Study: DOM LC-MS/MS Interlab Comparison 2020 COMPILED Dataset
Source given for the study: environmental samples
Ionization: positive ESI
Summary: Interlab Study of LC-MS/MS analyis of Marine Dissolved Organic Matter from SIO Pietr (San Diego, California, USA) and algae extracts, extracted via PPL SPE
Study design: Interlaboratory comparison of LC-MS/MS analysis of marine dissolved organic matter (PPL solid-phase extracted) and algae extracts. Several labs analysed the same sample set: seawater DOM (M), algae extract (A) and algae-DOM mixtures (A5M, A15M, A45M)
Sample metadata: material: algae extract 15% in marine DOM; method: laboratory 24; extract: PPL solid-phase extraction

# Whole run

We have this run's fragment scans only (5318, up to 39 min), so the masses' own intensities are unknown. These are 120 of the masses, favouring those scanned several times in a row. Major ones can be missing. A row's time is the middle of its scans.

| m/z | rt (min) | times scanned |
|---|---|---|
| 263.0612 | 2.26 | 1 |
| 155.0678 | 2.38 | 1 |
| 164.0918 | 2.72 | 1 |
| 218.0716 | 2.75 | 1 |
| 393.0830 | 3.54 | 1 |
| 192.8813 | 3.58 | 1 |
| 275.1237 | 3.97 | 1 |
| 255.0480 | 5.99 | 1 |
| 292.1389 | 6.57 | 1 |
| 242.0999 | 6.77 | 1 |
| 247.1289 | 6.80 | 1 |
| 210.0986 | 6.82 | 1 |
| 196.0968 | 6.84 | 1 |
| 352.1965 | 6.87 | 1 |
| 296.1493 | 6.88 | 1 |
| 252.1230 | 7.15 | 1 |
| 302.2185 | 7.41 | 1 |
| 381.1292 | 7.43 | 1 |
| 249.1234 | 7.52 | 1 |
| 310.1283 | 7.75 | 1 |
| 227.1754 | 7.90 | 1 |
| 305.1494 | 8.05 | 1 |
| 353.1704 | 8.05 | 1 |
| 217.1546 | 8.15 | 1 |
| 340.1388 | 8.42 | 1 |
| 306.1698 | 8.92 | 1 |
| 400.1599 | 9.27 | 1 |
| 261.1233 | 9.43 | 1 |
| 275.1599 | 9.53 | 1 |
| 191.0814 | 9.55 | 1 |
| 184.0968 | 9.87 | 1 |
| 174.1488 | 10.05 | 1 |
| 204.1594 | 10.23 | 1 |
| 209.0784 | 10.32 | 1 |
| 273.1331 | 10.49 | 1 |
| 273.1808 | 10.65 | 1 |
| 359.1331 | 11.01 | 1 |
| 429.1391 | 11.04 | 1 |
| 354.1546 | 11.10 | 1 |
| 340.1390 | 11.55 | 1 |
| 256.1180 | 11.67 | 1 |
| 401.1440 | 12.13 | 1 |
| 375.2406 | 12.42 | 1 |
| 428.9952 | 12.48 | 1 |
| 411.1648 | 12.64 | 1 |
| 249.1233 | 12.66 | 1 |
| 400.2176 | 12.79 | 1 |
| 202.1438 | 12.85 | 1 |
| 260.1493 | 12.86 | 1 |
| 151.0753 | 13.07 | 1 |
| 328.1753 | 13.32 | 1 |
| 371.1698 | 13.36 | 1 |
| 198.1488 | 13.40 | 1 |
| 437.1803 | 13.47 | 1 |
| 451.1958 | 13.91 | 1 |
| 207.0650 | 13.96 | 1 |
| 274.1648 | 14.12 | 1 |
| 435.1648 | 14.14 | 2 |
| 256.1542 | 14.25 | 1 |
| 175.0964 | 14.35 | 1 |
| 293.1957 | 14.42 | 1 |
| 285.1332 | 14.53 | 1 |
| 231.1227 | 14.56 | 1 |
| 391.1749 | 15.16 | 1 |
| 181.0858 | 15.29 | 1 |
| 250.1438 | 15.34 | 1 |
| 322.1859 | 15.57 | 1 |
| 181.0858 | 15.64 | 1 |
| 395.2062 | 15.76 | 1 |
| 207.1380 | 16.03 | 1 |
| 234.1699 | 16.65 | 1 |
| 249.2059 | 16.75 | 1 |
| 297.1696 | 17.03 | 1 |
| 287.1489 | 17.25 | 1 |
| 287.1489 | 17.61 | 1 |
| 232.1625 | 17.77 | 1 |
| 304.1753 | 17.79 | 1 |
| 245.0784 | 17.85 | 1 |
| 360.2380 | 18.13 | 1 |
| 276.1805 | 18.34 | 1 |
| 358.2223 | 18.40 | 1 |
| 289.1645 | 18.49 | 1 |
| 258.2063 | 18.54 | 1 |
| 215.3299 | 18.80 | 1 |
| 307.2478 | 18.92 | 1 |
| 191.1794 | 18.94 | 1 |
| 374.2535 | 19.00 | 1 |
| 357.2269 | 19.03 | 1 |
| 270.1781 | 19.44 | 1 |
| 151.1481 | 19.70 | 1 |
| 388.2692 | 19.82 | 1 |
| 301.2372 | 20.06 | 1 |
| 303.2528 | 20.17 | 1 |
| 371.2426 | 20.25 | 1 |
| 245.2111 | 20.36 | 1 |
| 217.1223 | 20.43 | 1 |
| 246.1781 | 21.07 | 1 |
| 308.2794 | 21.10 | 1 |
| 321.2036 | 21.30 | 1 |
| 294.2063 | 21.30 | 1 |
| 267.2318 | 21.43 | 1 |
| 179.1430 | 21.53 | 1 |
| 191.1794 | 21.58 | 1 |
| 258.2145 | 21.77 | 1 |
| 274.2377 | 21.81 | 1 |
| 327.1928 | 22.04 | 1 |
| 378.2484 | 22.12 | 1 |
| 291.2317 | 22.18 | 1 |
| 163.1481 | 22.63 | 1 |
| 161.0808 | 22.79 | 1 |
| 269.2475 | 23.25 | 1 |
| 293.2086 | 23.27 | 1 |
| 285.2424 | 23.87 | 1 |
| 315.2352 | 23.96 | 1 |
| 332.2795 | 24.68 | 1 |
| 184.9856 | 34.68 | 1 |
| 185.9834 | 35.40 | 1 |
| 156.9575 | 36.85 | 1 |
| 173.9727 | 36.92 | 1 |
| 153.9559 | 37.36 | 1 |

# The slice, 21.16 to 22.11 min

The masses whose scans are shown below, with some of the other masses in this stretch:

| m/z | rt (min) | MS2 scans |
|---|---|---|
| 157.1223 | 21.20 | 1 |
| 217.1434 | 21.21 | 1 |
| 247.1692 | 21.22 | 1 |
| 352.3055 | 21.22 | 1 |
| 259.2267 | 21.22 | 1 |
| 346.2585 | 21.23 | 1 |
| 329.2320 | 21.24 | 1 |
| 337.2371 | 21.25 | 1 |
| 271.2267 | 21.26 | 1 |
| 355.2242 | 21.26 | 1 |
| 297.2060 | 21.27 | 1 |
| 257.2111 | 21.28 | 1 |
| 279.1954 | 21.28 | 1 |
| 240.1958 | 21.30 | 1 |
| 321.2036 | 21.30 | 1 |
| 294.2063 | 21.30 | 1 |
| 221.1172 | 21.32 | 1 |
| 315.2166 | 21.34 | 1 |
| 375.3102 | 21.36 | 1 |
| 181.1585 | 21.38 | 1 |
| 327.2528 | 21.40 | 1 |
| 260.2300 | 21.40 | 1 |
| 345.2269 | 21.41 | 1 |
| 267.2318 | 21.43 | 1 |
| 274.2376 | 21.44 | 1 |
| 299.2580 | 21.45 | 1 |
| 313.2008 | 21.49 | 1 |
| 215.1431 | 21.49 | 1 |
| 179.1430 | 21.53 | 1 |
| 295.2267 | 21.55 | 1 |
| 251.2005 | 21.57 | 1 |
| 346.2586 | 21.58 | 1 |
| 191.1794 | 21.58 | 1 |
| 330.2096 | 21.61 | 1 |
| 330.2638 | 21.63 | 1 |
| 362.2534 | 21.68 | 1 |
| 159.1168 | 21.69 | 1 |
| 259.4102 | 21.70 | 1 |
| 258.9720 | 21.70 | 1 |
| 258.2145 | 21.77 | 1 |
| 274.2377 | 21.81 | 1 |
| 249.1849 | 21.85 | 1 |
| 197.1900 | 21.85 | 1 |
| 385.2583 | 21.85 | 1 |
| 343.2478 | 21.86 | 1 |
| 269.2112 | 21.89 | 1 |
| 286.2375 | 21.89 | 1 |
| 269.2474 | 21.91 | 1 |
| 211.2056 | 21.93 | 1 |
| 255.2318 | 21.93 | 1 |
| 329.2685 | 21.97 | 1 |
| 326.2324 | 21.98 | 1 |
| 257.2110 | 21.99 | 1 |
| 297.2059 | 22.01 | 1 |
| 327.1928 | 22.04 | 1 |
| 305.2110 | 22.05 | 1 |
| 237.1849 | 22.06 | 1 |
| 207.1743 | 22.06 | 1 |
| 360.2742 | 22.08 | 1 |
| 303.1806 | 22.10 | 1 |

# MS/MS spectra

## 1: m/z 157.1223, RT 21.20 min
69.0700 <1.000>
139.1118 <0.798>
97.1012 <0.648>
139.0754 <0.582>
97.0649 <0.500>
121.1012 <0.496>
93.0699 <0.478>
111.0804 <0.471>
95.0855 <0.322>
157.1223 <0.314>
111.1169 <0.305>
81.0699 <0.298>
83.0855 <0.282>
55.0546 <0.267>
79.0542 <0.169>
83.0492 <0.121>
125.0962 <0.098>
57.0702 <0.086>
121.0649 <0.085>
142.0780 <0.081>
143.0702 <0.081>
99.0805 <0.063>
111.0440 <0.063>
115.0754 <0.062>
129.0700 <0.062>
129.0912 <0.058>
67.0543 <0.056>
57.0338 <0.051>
Ion formula C9H17O2+; adduct and structure open. Estimated probability 1.00. Class: Lactones. May be an in-source fragment.
Peak formulas, by exact mass:
55.0546 = C4H7+
57.0338 = C3H5O+
57.0702 = C4H9+
67.0543 = C5H7+ loss of C4H10O2
69.0700 = C5H9+ loss of C4H8O2
79.0542 = C6H7+
81.0699 = C6H9+ loss of C3H8O2
83.0492 = C5H7O+ loss of C4H10O
83.0855 = C6H11+ loss of C3H6O2
93.0699 = C7H9+
95.0855 = C7H11+ loss of C2H6O2
97.0649 = C6H9O+ loss of C3H8O
97.1012 = C7H13+ loss of C2H4O2
99.0805 = C6H11O+ loss of C3H6O
111.0804 = C7H11O+ loss of C2H6O
111.1169 = C8H15+ loss of CH2O2
115.0754 = C6H11O2+ loss of C3H6
121.1012 = C9H13+ loss of 2 H2O
125.0962 = C8H13O+ loss of CH4O
129.0912 = C7H13O2+ loss of C2H4
139.1118 = C9H15O+ loss of H2O
157.1223 = C9H17O2+ (precursor)

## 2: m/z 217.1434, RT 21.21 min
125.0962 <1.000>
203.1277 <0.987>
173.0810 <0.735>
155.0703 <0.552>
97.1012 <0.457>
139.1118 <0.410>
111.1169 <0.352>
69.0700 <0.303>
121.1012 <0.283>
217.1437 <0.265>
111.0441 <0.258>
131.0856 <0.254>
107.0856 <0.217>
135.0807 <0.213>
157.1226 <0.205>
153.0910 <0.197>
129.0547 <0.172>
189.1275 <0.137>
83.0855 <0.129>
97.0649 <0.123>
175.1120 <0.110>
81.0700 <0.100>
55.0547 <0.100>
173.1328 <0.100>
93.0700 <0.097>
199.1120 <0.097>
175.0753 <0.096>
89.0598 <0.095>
Likely formula C11H20O4 ([M+H]+, ion C11H21O4+). Estimated probability 0.96.
Peak formulas, by exact mass:
55.0547 = C4H7+
69.0700 = C5H9+
81.0700 = C6H9+
83.0855 = C6H11+
89.0598 = C4H9O2+
93.0700 = C7H9+
97.0649 = C6H9O+
97.1012 = C7H13+
107.0856 = C8H11+
111.0441 = C6H7O2+
111.1169 = C8H15+
121.1012 = C9H13+
125.0962 = C8H13O+ loss of C3H8O3
129.0547 = C6H9O3+ loss of C5H12O
131.0856 = C10H11+
135.0807 = C9H11O+
139.1118 = C9H15O+ loss of C2H6O3
153.0910 = C9H13O2+
155.0703 = C8H11O3+
157.1226 = C9H17O2+ loss of C2H4O2
173.0810 = C8H13O4+ loss of C3H8
203.1277 = C10H19O4+ loss of CH2
217.1437 = C11H21O4+ (precursor)

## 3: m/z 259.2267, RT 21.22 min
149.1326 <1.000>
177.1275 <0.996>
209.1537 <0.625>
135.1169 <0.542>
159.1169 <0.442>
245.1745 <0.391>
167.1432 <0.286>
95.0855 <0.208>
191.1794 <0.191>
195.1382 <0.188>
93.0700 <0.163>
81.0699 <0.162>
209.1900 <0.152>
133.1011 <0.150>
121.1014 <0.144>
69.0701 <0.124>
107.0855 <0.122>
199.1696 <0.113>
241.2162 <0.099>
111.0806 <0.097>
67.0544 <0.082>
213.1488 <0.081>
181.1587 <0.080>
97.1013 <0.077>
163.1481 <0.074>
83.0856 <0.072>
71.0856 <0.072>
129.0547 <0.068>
Likely formula C15H30O3 ([M+H]+, ion C15H31O3+). Much of the strong signal is not assigned to this ion.

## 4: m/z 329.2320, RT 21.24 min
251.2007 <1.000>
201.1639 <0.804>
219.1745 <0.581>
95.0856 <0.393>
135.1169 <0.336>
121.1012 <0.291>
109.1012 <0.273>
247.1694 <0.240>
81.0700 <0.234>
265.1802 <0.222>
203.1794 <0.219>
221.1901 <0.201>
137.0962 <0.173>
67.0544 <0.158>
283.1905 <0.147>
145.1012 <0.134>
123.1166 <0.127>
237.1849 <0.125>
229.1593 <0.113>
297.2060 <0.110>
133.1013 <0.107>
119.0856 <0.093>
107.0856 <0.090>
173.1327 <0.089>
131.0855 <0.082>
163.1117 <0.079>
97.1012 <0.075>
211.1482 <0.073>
Likely formula C18H32O5 ([M+H]+, ion C18H33O5+). Estimated probability 0.90.
Peak formulas, by exact mass:
67.0544 = C5H7+
81.0700 = C6H9+
95.0856 = C7H11+
97.1012 = C7H13+
107.0856 = C8H11+
109.1012 = C8H13+
119.0856 = C9H11+
121.1012 = C9H13+
123.1166 = C9H15+
131.0855 = C10H11+
133.1013 = C10H13+
135.1169 = C10H15+
137.0962 = C9H13O+
145.1012 = C11H13+
163.1117 = C11H15O+
173.1327 = C13H17+
201.1639 = C15H21+
203.1794 = C15H23+
211.1482 = C16H19+
219.1745 = C15H23O+
221.1901 = C15H25O+
229.1593 = C16H21O+
237.1849 = C15H25O2+ loss of C3H8O3
247.1694 = C16H23O2+
251.2007 = C16H27O2+ loss of C2H6O3
265.1802 = C16H25O3+
283.1905 = C16H27O4+ loss of C2H6O
297.2060 = C17H29O4+ loss of CH4O

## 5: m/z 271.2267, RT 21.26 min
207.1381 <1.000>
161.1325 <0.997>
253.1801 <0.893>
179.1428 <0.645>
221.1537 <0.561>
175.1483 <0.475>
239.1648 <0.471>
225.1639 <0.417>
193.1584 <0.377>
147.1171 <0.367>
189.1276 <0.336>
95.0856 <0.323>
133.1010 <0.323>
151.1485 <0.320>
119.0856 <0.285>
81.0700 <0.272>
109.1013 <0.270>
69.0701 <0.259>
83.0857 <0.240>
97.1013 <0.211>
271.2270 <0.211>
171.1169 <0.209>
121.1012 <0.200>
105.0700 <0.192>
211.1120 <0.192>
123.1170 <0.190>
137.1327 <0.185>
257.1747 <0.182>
Best ion formula, uncertain: C16H31O3+. May be an in-source fragment.

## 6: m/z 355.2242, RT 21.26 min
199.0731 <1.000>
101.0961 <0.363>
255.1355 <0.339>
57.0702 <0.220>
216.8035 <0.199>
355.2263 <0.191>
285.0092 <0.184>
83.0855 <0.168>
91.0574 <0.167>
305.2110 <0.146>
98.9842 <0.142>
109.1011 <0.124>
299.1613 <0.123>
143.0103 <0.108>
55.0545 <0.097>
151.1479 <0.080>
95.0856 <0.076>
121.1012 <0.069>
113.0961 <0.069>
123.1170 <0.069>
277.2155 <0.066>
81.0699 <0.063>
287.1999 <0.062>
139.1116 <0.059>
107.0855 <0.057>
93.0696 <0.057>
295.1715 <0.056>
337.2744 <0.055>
Likely formula C16H35O6P ([M+H]+, ion C16H36O6P+). Estimated probability 0.86.
Peak formulas, by exact mass:
55.0545 = C4H7+
57.0702 = C4H9+
81.0699 = C6H9+
83.0855 = C6H11+
93.0696 = C7H9+
95.0856 = C7H11+
98.9842 = H4O4P+
101.0961 = C6H13O+
107.0855 = C8H11+
109.1011 = C8H13+
113.0961 = C7H13O+
121.1012 = C9H13+
123.1170 = C9H15+
139.1116 = C9H15O+
143.0103 = C2H8O5P+
151.1479 = C11H19+
199.0731 = C6H16O5P+
255.1355 = C10H24O5P+
299.1613 = C12H28O6P+ loss of C4H8
355.2263 = C16H36O6P+ (precursor)
Candidates for C16H35O6P [M+H]+, with the chance of each:
CCCCOCCOP(=O)(OCCCC)OCCOCCCC (in silico): 0.17
something else: 0.83

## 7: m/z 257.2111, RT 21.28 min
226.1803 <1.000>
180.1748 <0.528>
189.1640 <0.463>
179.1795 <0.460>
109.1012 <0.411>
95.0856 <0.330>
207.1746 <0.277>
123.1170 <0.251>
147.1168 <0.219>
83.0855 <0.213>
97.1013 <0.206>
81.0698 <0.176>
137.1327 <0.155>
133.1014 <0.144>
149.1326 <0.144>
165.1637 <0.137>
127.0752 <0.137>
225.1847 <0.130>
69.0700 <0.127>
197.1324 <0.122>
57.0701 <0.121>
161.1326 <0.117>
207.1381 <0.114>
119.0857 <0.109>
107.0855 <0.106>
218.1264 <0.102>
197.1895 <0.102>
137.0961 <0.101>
Likely formula C15H28O3 ([M+H]+, ion C15H29O3+). Estimated probability 0.90.
Peak formulas, by exact mass:
57.0701 = C4H9+
69.0700 = C5H9+
81.0698 = C6H9+
83.0855 = C6H11+
95.0856 = C7H11+
97.1013 = C7H13+
107.0855 = C8H11+
109.1012 = C8H13+
119.0857 = C9H11+
123.1170 = C9H15+
127.0752 = C7H11O2+
133.1014 = C10H13+
137.0961 = C9H13O+
137.1327 = C10H17+
161.1326 = C12H17+
165.1637 = C12H21+ loss of C3H8O3
179.1795 = C13H23+ loss of C2H6O3
189.1640 = C14H21+
197.1895 = C13H25O+ loss of C2H4O2
207.1746 = C14H23O+
225.1847 = C14H25O2+ loss of CH4O

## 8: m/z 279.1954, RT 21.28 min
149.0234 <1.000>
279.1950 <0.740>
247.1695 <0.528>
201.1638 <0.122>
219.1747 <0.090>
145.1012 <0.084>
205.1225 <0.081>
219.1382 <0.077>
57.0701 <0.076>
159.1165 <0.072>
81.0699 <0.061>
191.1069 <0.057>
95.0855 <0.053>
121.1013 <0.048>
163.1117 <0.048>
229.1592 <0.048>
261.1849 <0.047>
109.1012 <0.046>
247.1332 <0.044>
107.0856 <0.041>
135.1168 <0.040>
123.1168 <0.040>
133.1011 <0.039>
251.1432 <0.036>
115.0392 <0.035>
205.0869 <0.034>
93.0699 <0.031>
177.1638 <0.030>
Ion formula C17H27O3+; adduct and structure open.

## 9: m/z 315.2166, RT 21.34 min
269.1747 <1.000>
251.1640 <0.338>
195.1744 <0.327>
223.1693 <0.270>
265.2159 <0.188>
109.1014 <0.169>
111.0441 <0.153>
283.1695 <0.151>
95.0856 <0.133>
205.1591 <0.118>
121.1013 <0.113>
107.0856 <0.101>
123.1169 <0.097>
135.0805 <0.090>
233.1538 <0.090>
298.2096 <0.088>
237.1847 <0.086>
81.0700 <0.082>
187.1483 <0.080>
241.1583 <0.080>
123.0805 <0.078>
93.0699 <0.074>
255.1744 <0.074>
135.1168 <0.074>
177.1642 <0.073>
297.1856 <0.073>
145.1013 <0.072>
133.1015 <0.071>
Likely formula C17H30O5 ([M+H]+, ion C17H31O5+). Estimated probability 0.89.
Peak formulas, by exact mass:
81.0700 = C6H9+
93.0699 = C7H9+
95.0856 = C7H11+
107.0856 = C8H11+
109.1014 = C8H13+
111.0441 = C6H7O2+
121.1013 = C9H13+
123.0805 = C8H11O+
123.1169 = C9H15+
133.1015 = C10H13+
135.0805 = C9H11O+
135.1168 = C10H15+
145.1013 = C11H13+
177.1642 = C13H21+
187.1483 = C14H19+
195.1744 = C13H23O+
205.1591 = C14H21O+
223.1693 = C14H23O2+ loss of C3H8O3
233.1538 = C15H21O2+
237.1847 = C15H25O2+ loss of C2H6O3
251.1640 = C15H23O3+
269.1747 = C15H25O4+ loss of C2H6O

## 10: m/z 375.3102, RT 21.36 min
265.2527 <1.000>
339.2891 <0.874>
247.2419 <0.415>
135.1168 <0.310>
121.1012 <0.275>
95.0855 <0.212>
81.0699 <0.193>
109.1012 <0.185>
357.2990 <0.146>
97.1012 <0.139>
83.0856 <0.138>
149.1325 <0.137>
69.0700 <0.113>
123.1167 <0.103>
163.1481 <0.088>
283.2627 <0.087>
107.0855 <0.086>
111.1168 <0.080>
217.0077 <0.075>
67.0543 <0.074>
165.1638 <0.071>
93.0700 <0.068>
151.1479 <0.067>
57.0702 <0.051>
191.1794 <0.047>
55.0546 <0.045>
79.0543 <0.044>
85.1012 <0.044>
Likely the lipid MG 18:0;O (C21H42O5, [M+H]+). Estimated probability 0.86.
Peak formulas, by exact mass:
55.0546 = C4H7+
57.0702 = C4H9+
67.0543 = C5H7+
69.0700 = C5H9+
79.0543 = C6H7+
81.0699 = C6H9+
83.0856 = C6H11+
85.1012 = C6H13+
93.0700 = C7H9+
95.0855 = C7H11+
97.1012 = C7H13+
107.0855 = C8H11+
109.1012 = C8H13+
111.1168 = C8H15+
121.1012 = C9H13+
123.1167 = C9H15+
135.1168 = C10H15+
149.1325 = C11H17+
151.1479 = C11H19+
163.1481 = C12H19+
165.1638 = C12H21+
191.1794 = C14H23+
247.2419 = C18H31+
265.2527 = C18H33O+
283.2627 = C18H35O2+ loss of C3H8O3
339.2891 = C21H39O3+ loss of 2 H2O

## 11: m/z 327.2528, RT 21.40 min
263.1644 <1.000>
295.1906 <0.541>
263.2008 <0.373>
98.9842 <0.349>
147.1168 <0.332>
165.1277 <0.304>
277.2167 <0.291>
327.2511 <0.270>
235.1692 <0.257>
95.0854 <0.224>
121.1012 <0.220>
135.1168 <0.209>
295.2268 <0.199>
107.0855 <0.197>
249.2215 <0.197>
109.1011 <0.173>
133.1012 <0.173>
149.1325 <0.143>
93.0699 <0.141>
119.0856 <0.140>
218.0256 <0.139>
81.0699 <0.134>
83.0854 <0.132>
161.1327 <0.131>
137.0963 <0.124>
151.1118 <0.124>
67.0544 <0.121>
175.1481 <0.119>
Likely formula C19H34O4 ([M+H]+, ion C19H35O4+). Estimated probability 0.89.
Peak formulas, by exact mass:
67.0544 = C5H7+
81.0699 = C6H9+
83.0854 = C6H11+
93.0699 = C7H9+
95.0854 = C7H11+
107.0855 = C8H11+
109.1011 = C8H13+
119.0856 = C9H11+
121.1012 = C9H13+
133.1012 = C10H13+
135.1168 = C10H15+
137.0963 = C9H13O+
147.1168 = C11H15+
149.1325 = C11H17+
151.1118 = C10H15O+
161.1327 = C12H17+
165.1277 = C11H17O+
175.1481 = C13H19+
249.2215 = C17H29O+ loss of C2H6O3
263.2008 = C17H27O2+
277.2167 = C18H29O2+
295.2268 = C18H31O3+ loss of CH4O
327.2511 = C19H35O4+ (precursor)

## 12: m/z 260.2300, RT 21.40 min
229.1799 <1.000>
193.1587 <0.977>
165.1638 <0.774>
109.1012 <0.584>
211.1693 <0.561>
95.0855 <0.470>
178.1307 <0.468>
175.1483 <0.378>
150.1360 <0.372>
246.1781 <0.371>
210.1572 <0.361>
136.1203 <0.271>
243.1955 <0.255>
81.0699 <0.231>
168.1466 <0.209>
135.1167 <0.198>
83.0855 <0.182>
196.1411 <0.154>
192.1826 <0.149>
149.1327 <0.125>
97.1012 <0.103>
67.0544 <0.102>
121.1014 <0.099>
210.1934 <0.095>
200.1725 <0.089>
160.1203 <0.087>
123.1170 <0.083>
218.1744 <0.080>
Likely formula C15H30O3 ([M+H]+, ion C15H31O3+). The selected precursor is its M+1 isotope peak. Estimated probability 0.71.

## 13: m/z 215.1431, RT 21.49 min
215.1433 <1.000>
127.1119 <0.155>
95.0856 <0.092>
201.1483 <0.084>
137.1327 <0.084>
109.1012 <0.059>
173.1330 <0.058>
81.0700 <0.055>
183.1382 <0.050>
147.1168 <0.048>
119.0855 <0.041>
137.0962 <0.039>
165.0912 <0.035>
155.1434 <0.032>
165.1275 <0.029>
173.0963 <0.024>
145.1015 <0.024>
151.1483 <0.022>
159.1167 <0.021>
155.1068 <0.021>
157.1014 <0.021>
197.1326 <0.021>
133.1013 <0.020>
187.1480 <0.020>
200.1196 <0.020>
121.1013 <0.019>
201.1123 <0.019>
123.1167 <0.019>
Ion formula C15H19O+; adduct and structure open. Estimated probability 1.00.
Peak formulas, by exact mass:
81.0700 = C6H9+
95.0856 = C7H11+
109.1012 = C8H13+
119.0855 = C9H11+ loss of C6H8O
121.1013 = C9H13+ loss of C6H6O
123.1167 = C9H15+ loss of C6H4O
127.1119 = C8H15O+ loss of C7H4
133.1013 = C10H13+ loss of C5H6O
137.0962 = C9H13O+ loss of C6H6
145.1015 = C11H13+ loss of C4H6O
147.1168 = C11H15+ loss of C4H4O
157.1014 = C12H13+ loss of C3H6O
159.1167 = C12H15+ loss of C3H4O
165.1275 = C11H17O+ loss of C4H2
173.0963 = C12H13O+ loss of C3H6
173.1330 = C13H17+ loss of C2H2O
187.1480 = C14H19+ loss of CO
197.1326 = C15H17+ loss of H2O
200.1196 = C14H16O+•
215.1433 = C15H19O+ (precursor)

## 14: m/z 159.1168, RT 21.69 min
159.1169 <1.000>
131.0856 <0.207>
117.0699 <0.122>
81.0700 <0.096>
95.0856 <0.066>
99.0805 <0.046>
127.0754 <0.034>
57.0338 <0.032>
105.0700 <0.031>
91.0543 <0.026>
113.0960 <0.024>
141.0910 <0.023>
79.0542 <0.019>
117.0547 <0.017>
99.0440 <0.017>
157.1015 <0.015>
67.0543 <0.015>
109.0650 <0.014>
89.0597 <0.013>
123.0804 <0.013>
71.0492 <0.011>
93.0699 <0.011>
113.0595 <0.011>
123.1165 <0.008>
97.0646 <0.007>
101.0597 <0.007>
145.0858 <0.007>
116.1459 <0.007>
Ion formula C12H15+; adduct and structure open. Estimated probability 0.97.
Peak formulas, by exact mass:
67.0543 = C5H7+ loss of C7H8
79.0542 = C6H7+ loss of C6H8
81.0700 = C6H9+ loss of C6H6
91.0543 = C7H7+ loss of C5H8
93.0699 = C7H9+ loss of C5H6
95.0856 = C7H11+ loss of C5H4
105.0700 = C8H9+ loss of C4H6
117.0699 = C9H9+ loss of C3H6
131.0856 = C10H11+ loss of C2H4
159.1169 = C12H15+ (precursor)

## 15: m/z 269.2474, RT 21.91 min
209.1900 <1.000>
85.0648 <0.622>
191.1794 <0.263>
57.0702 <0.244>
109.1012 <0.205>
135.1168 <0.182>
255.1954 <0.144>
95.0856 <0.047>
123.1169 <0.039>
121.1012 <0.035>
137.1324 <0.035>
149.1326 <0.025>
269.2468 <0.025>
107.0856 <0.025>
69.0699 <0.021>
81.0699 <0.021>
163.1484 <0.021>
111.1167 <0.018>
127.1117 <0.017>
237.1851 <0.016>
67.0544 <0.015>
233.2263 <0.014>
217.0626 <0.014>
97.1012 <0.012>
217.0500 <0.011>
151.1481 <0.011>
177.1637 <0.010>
Ion formula C17H33O2+; adduct and structure open. Estimated probability 0.99.
Peak formulas, by exact mass:
57.0702 = C4H9+
85.0648 = C5H9O+
95.0856 = C7H11+
109.1012 = C8H13+
135.1168 = C10H15+
191.1794 = C14H23+
209.1900 = C14H25O+ loss of C3H8O
269.2468 = C17H33O2+ (precursor)

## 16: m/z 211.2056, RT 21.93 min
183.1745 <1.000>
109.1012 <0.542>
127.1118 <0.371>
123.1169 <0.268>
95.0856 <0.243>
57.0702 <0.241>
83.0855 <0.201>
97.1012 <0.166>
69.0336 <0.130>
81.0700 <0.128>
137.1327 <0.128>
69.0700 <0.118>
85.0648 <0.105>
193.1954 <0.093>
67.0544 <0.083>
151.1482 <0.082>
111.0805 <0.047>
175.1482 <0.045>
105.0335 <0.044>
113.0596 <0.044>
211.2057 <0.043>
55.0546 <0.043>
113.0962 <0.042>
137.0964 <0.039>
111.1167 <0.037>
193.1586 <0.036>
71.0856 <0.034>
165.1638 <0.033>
Ion formula C14H27O+; adduct and structure open. Estimated probability 1.00.
Peak formulas, by exact mass:
55.0546 = C4H7+
57.0702 = C4H9+
67.0544 = C5H7+
69.0336 = C4H5O+
69.0700 = C5H9+
81.0700 = C6H9+
83.0855 = C6H11+
85.0648 = C5H9O+
95.0856 = C7H11+
97.1012 = C7H13+
109.1012 = C8H13+
111.0805 = C7H11O+
113.0962 = C7H13O+ loss of C7H14
123.1169 = C9H15+ loss of C5H12O
127.1118 = C8H15O+ loss of C6H12
137.1327 = C10H17+ loss of C4H10O
151.1482 = C11H19+ loss of C3H8O
183.1745 = C12H23O+ loss of C2H4
193.1954 = C14H25+ loss of H2O
211.2057 = C14H27O+ (precursor)

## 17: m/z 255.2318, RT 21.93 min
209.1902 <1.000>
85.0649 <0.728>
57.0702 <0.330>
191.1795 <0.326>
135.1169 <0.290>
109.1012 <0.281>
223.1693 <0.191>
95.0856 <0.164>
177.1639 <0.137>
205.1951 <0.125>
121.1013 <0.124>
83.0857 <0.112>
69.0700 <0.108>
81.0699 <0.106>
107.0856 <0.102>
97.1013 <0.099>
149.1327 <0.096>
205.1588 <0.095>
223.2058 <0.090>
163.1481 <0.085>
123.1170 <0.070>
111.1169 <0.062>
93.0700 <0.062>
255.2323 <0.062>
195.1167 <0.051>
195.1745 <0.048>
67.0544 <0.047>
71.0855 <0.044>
Ion formula C16H31O2+; adduct and structure open. Estimated probability 1.00. Class: Fatty Acyls.
Peak formulas, by exact mass:
57.0702 = C4H9+
67.0544 = C5H7+
69.0700 = C5H9+
71.0855 = C5H11+
81.0699 = C6H9+
83.0857 = C6H11+
85.0649 = C5H9O+
93.0700 = C7H9+
95.0856 = C7H11+
97.1013 = C7H13+
107.0856 = C8H11+
109.1012 = C8H13+
111.1169 = C8H15+
121.1013 = C9H13+
123.1170 = C9H15+
135.1169 = C10H15+
177.1639 = C13H21+
191.1795 = C14H23+
195.1745 = C13H23O+ loss of C3H8O
205.1951 = C15H25+
209.1902 = C14H25O+ loss of C2H6O
223.2058 = C15H27O+ loss of CH4O
255.2323 = C16H31O2+ (precursor)

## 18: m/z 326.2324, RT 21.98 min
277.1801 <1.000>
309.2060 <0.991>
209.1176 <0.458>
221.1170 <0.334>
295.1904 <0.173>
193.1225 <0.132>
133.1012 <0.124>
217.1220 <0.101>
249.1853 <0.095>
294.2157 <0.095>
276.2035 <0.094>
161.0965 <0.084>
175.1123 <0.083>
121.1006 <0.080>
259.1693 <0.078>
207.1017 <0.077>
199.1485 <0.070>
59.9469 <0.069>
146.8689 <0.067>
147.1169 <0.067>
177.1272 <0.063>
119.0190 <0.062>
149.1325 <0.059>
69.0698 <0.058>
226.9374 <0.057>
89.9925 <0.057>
Likely formula C18H28O4 ([M+NH4]+, ion C18H32NO4+). Estimated probability 0.97.
Peak formulas, by exact mass:
69.0698 = C5H9+
121.1006 = C9H13+
133.1012 = C10H13+
147.1169 = C11H15+
149.1325 = C11H17+
161.0965 = C11H13O+
175.1123 = C12H15O+
177.1272 = C12H17O+
193.1225 = C12H17O2+
199.1485 = C15H19+
209.1176 = C12H17O3+
249.1853 = C16H25O2+ loss of C2H7NO2
259.1693 = C17H23O2+
277.1801 = C17H25O3+
295.1904 = C17H27O4+ loss of CH5N
309.2060 = C18H29O4+ loss of NH3

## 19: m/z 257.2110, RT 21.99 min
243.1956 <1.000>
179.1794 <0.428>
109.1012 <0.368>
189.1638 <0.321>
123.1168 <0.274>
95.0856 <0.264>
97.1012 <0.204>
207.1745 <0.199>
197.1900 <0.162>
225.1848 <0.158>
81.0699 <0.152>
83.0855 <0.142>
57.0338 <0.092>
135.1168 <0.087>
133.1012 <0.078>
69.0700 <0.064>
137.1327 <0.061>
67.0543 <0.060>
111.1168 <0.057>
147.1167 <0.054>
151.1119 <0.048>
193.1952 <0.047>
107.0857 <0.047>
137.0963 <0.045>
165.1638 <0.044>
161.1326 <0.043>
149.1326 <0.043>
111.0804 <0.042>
Ion formula C15H29O3+; adduct and structure open. Estimated probability 1.00.
Peak formulas, by exact mass:
57.0338 = C3H5O+
67.0543 = C5H7+
69.0700 = C5H9+
81.0699 = C6H9+
83.0855 = C6H11+
95.0856 = C7H11+
97.1012 = C7H13+
107.0857 = C8H11+
109.1012 = C8H13+
111.0804 = C7H11O+
111.1168 = C8H15+
123.1168 = C9H15+
133.1012 = C10H13+
135.1168 = C10H15+
137.0963 = C9H13O+
137.1327 = C10H17+
161.1326 = C12H17+
165.1638 = C12H21+ loss of C3H8O3
179.1794 = C13H23+ loss of C2H6O3
189.1638 = C14H21+
193.1952 = C14H25+ loss of CH2O2 + H2O
197.1900 = C13H25O+ loss of C2H4O2
207.1745 = C14H23O+
225.1848 = C14H25O2+ loss of CH4O
243.1956 = C14H27O3+ loss of CH2

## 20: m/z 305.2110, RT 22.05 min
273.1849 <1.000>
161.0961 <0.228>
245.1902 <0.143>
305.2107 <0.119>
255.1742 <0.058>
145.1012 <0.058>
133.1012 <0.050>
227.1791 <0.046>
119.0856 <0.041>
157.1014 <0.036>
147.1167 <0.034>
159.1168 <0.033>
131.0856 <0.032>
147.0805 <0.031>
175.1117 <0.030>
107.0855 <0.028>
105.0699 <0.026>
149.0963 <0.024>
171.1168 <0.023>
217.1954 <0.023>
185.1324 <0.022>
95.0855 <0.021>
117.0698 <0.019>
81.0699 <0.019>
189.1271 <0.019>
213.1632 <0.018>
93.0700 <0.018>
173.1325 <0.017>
Ion formula C19H29O3+; adduct and structure open. Estimated probability 1.00.
Peak formulas, by exact mass:
119.0856 = C9H11+
133.1012 = C10H13+
145.1012 = C11H13+
161.0961 = C11H13O+
227.1791 = C17H23+ loss of C2H6O3
245.1902 = C17H25O+ loss of C2H4O2
255.1742 = C18H23O+
273.1849 = C18H25O2+ loss of CH4O
305.2107 = C19H29O3+ (precursor)

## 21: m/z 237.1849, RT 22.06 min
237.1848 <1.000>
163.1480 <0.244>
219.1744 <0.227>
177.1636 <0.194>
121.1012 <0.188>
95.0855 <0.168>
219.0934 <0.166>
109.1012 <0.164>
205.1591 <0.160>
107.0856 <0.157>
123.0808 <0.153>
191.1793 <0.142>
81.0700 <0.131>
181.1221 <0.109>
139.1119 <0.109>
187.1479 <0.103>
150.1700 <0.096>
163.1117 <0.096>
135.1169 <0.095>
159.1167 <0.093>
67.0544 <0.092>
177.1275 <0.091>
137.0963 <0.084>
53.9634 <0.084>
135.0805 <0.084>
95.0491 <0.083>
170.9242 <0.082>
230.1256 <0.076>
Ion formula C15H25O2+; adduct and structure open. Estimated probability 1.00.
Peak formulas, by exact mass:
67.0544 = C5H7+
81.0700 = C6H9+
95.0491 = C6H7O+
95.0855 = C7H11+
107.0856 = C8H11+
109.1012 = C8H13+
121.1012 = C9H13+
123.0808 = C8H11O+
135.0805 = C9H11O+
135.1169 = C10H15+
137.0963 = C9H13O+
139.1119 = C9H15O+ loss of C6H10O
159.1167 = C12H15+
163.1117 = C11H15O+ loss of C4H10O
163.1480 = C12H19+ loss of C3H6O2
177.1275 = C12H17O+ loss of C3H8O
177.1636 = C13H21+ loss of C2H4O2
181.1221 = C11H17O2+ loss of C4H8
187.1479 = C14H19+
191.1793 = C14H23+ loss of CH2O2
205.1591 = C14H21O+ loss of CH4O
219.1744 = C15H23O+ loss of H2O
237.1848 = C15H25O2+ (precursor)

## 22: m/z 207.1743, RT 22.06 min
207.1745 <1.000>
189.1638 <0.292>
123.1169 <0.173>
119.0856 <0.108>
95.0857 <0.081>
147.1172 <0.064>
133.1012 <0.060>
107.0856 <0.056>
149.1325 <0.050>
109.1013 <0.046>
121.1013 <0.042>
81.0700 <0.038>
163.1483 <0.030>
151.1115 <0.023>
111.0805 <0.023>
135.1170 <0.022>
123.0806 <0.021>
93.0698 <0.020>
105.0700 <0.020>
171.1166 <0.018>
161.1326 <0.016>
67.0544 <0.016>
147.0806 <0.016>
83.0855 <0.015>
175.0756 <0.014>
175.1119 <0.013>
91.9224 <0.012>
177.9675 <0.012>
Ion formula C14H23O+; adduct and structure open. Estimated probability 1.00.
Peak formulas, by exact mass:
67.0544 = C5H7+
81.0700 = C6H9+
83.0855 = C6H11+
93.0698 = C7H9+
95.0857 = C7H11+
105.0700 = C8H9+
107.0856 = C8H11+
109.1013 = C8H13+ loss of C6H10O
111.0805 = C7H11O+ loss of C7H12
119.0856 = C9H11+ loss of C5H12O
121.1013 = C9H13+ loss of C5H10O
123.0806 = C8H11O+ loss of C6H12
123.1169 = C9H15+ loss of C5H8O
133.1012 = C10H13+ loss of C4H10O
135.1170 = C10H15+ loss of C4H8O
147.1172 = C11H15+ loss of C3H8O
149.1325 = C11H17+ loss of C3H6O
151.1115 = C10H15O+ loss of C4H8
161.1326 = C12H17+ loss of C2H6O
163.1483 = C12H19+ loss of C2H4O
189.1638 = C14H21+ loss of H2O
207.1745 = C14H23O+ (precursor)

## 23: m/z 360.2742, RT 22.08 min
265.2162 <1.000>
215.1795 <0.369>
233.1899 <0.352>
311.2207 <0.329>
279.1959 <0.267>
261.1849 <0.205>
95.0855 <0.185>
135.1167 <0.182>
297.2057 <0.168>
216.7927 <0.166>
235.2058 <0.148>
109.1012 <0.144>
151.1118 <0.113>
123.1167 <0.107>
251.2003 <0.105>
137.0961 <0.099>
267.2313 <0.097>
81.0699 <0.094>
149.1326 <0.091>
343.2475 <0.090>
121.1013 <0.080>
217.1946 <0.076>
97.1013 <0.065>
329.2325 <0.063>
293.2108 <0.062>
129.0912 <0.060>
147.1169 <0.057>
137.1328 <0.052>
Likely formula C19H34O5 ([M+NH4]+, ion C19H38NO5+). Estimated probability 0.97.
Peak formulas, by exact mass:
81.0699 = C6H9+
95.0855 = C7H11+
97.1013 = C7H13+
109.1012 = C8H13+
121.1013 = C9H13+
123.1167 = C9H15+
129.0912 = C7H13O2+
135.1167 = C10H15+
137.0961 = C9H13O+
137.1328 = C10H17+
147.1169 = C11H15+
149.1326 = C11H17+
151.1118 = C10H15O+
215.1795 = C16H23+
217.1946 = C16H25+
233.1899 = C16H25O+
235.2058 = C16H27O+
251.2003 = C16H27O2+
261.1849 = C17H25O2+
265.2162 = C17H29O2+
267.2313 = C17H31O2+ loss of C2H7NO3
279.1959 = C17H27O3+
293.2108 = C18H29O3+
297.2057 = C17H29O4+
329.2325 = C18H33O5+ loss of CH5N
343.2475 = C19H35O5+ loss of NH3

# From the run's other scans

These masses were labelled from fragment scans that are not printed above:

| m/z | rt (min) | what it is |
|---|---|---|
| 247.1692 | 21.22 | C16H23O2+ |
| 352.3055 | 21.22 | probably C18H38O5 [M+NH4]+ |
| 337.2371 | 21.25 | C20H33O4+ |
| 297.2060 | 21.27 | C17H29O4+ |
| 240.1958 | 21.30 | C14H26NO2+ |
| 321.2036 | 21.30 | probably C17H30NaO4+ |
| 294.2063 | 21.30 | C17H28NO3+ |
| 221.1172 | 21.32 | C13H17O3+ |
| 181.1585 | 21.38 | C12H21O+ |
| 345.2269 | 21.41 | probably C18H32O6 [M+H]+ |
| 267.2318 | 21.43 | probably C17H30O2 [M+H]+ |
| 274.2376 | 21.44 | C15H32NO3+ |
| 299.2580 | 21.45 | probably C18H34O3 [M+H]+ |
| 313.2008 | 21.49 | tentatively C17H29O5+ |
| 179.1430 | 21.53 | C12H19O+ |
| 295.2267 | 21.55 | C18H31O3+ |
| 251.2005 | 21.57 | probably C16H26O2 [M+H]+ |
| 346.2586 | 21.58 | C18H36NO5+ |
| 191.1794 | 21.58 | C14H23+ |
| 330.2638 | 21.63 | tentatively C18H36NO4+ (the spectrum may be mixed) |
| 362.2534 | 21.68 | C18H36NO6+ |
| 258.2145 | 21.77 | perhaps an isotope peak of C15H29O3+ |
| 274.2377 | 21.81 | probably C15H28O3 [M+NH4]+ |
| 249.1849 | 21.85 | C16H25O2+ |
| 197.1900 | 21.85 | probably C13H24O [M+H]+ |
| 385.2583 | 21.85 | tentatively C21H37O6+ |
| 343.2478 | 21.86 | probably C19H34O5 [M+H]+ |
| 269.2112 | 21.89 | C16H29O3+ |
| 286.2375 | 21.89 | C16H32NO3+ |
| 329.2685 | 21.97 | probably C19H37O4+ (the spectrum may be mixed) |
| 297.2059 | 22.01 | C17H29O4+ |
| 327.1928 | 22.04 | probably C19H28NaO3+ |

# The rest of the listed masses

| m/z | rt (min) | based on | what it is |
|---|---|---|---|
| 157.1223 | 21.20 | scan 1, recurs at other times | C9H17O2+ (perhaps background, or a peak's tail) |
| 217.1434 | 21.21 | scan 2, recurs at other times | probably C11H20O4 [M+H]+ (perhaps background, or a peak's tail) |
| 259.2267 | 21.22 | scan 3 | probably C15H30O3 [M+H]+ (the spectrum may be mixed) |
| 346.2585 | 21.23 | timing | probably [M+NH4]+ of the molecule that gives 329.2320 (C18H32O5) |
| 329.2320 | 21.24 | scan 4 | probably C18H32O5 [M+H]+ |
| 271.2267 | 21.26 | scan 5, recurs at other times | tentatively C16H31O3+ (perhaps background, or a peak's tail) |
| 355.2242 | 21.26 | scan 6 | probably C16H35O6P [M+H]+ |
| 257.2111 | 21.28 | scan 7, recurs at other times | probably C15H28O3 [M+H]+ (perhaps background, or a peak's tail) |
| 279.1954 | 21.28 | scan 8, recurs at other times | probably C17H27O3+ (perhaps background, or a peak's tail) |
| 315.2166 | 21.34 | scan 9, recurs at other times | probably C17H30O5 [M+H]+ (perhaps background, or a peak's tail) |
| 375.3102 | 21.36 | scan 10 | likely MG 18:0;O, C21H42O5 [M+H]+ |
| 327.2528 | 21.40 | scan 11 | probably C19H34O4 [M+H]+ |
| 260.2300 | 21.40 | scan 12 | perhaps an isotope peak of C15H31O3+ |
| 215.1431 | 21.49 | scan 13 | C15H19O+ |
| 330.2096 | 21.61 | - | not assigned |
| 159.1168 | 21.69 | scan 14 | C12H15+ |
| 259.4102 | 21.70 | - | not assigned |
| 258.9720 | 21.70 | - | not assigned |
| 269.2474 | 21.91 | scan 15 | C17H33O2+ |
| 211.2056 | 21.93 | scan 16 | C14H27O+ |
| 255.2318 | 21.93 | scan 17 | C16H31O2+ |
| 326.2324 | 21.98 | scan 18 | probably C18H28O4 [M+NH4]+ |
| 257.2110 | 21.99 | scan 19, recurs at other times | C15H29O3+ (perhaps background, or a peak's tail) |
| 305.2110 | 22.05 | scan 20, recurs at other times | C19H29O3+ (perhaps background, or a peak's tail) |
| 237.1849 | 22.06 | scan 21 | C15H25O2+ |
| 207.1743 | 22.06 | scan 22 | C14H23O+ |
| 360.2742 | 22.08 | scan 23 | probably C19H34O5 [M+NH4]+ |
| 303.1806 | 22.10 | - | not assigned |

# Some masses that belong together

- At 21.24 min, 2 masses probably come from one molecule, C18H32O5: 329.2320 [M+H]+ and 346.2585 [M+NH4]+.